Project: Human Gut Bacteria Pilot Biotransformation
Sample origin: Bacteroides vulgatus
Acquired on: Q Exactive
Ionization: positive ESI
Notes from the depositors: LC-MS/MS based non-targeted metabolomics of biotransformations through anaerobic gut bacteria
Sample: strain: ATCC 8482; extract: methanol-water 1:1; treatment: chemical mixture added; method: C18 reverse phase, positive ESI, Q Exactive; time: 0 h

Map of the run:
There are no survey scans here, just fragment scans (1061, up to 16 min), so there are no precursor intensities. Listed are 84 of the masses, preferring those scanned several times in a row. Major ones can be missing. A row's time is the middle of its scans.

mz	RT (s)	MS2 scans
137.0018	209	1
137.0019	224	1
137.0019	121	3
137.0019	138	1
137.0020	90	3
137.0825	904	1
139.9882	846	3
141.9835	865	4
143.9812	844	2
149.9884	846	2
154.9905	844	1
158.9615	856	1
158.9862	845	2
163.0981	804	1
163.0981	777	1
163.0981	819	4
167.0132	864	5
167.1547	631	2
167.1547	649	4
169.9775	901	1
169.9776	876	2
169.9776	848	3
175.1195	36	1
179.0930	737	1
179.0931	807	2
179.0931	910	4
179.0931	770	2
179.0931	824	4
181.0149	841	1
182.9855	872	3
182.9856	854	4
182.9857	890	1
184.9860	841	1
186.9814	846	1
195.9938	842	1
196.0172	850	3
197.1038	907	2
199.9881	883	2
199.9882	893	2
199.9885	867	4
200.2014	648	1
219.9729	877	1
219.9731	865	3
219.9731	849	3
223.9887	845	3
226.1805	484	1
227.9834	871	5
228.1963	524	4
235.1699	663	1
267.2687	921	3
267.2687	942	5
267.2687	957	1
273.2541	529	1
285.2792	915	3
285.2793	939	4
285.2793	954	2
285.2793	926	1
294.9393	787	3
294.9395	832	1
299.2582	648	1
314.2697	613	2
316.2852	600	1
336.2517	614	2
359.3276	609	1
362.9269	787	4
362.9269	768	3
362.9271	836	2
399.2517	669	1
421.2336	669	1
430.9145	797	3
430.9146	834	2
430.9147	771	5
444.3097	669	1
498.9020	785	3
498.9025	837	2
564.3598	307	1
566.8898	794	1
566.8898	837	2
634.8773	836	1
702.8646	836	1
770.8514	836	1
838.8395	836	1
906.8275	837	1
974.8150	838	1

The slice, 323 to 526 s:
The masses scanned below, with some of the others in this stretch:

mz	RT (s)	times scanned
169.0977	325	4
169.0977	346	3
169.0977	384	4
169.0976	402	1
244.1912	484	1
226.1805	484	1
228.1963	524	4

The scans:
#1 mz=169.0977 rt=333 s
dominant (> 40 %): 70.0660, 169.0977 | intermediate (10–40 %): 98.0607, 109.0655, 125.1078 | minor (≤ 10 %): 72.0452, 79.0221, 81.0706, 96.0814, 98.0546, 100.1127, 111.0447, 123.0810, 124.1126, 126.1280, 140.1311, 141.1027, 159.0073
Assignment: Ion formula C8H13N2O2+; adduct and structure open. Confidence 1.00.
Annotated peaks:
- m/z 70.0660 C4H8N+
- m/z 72.0452 C3H6NO+
- m/z 81.0706 C6H9+
- m/z 96.0814 C6H10N+
- m/z 98.0607 C5H8NO+
- m/z 109.0655 C7H9O+
- m/z 111.0447 C6H7O2+
- m/z 125.1078 C7H13N2+
- m/z 141.1027 C7H13N2O+
- m/z 169.0977 precursor

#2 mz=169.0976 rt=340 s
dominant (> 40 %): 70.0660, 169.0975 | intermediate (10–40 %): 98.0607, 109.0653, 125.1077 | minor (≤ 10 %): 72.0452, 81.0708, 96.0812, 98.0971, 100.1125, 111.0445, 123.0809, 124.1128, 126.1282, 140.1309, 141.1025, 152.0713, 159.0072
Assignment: Ion formula C8H13N2O2+; adduct and structure open. Confidence 1.00.
Annotated peaks:
- m/z 70.0660 C4H8N+
- m/z 72.0452 C3H6NO+
- m/z 81.0708 C6H9+
- m/z 96.0812 C6H10N+
- m/z 98.0607 C5H8NO+
- m/z 109.0653 C7H9O+
- m/z 111.0445 C6H7O2+
- m/z 125.1077 C7H13N2+
- m/z 141.1025 C7H13N2O+
- m/z 169.0975 precursor

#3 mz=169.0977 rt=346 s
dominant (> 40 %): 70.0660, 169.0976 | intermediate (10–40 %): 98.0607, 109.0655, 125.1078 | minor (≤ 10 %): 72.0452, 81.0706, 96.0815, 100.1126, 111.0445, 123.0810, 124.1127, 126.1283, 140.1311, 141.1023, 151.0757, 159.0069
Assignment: Ion formula C8H13N2O2+; adduct and structure open. Confidence 1.00.
Annotated peaks:
- m/z 70.0660 C4H8N+
- m/z 72.0452 C3H6NO+
- m/z 81.0706 C6H9+
- m/z 96.0815 C6H10N+
- m/z 98.0607 C5H8NO+
- m/z 109.0655 C7H9O+
- m/z 111.0445 C6H7O2+
- m/z 125.1078 C7H13N2+
- m/z 141.1023 C7H13N2O+
- m/z 169.0976 precursor

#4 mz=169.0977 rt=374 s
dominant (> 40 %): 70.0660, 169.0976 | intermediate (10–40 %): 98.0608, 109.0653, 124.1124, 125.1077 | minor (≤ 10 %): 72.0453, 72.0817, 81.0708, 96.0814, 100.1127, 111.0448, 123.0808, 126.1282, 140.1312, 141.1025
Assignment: Ion formula C8H13N2O2+; adduct and structure open. Confidence 0.99.
Annotated peaks:
- m/z 70.0660 C4H8N+
- m/z 72.0453 C3H6NO+
- m/z 81.0708 C6H9+
- m/z 98.0608 C5H8NO+
- m/z 109.0653 C7H9O+
- m/z 111.0448 C6H7O2+
- m/z 125.1077 C7H13N2+
- m/z 141.1025 C7H13N2O+
- m/z 169.0976 precursor

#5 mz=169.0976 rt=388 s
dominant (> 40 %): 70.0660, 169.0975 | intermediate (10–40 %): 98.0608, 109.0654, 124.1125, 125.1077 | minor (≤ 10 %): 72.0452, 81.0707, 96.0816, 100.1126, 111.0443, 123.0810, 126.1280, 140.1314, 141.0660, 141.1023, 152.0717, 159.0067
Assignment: Ion formula C8H13N2O2+; adduct and structure open. Confidence 1.00.
Annotated peaks:
- m/z 70.0660 C4H8N+
- m/z 72.0452 C3H6NO+
- m/z 81.0707 C6H9+
- m/z 96.0816 C6H10N+
- m/z 98.0608 C5H8NO+
- m/z 109.0654 C7H9O+
- m/z 111.0443 C6H7O2+
- m/z 125.1077 C7H13N2+
- m/z 141.1023 C7H13N2O+
- m/z 169.0975 precursor

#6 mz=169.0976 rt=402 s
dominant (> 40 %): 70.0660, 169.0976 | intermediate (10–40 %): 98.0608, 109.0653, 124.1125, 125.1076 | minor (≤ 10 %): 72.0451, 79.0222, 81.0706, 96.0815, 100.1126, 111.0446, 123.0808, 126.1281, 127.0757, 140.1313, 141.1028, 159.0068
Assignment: Ion formula C8H13N2O2+; adduct and structure open. Confidence 1.00.
Annotated peaks:
- m/z 70.0660 C4H8N+
- m/z 72.0451 C3H6NO+
- m/z 81.0706 C6H9+
- m/z 96.0815 C6H10N+
- m/z 98.0608 C5H8NO+
- m/z 109.0653 C7H9O+
- m/z 111.0446 C6H7O2+
- m/z 125.1076 C7H13N2+
- m/z 141.1028 C7H13N2O+
- m/z 169.0976 precursor

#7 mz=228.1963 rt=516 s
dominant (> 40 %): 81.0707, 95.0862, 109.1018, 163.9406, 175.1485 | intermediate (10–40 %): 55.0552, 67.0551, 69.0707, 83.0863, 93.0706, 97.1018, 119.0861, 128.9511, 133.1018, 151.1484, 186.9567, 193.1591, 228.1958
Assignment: Ion formula C13H26NO2+; adduct and structure open. Confidence 1.00.
Annotated peaks:
- m/z 55.0552 C4H7+
- m/z 67.0551 C5H7+
- m/z 69.0707 C5H9+
- m/z 81.0707 C6H9+
- m/z 83.0863 C6H11+
- m/z 93.0706 C7H9+
- m/z 95.0862 C7H11+
- m/z 97.1018 C7H13+
- m/z 109.1018 C8H13+
- m/z 119.0861 C9H11+
- m/z 133.1018 C10H13+
- m/z 151.1484 C11H19+
- m/z 175.1485 C13H19+
- m/z 193.1591 C13H21O+
- m/z 228.1958 precursor

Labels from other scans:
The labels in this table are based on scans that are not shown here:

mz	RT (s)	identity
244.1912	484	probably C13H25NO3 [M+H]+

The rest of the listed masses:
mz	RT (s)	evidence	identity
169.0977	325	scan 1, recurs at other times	C8H13N2O2+ (perhaps background, or a peak's tail)
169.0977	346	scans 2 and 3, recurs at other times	C8H13N2O2+ (perhaps background, or a peak's tail)
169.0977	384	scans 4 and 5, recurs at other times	C8H13N2O2+ (perhaps background, or a peak's tail)
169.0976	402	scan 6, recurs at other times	C8H13N2O2+ (perhaps background, or a peak's tail)
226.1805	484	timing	probably [M+H-H2O]+ of the molecule that gives 244.1912 (C13H25NO3)
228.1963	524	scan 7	C13H26NO2+

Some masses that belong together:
- At 484 s, 2 masses probably come from one molecule, C13H25NO3: 244.1912 [M+H]+ and 226.1805 [M+H-H2O]+.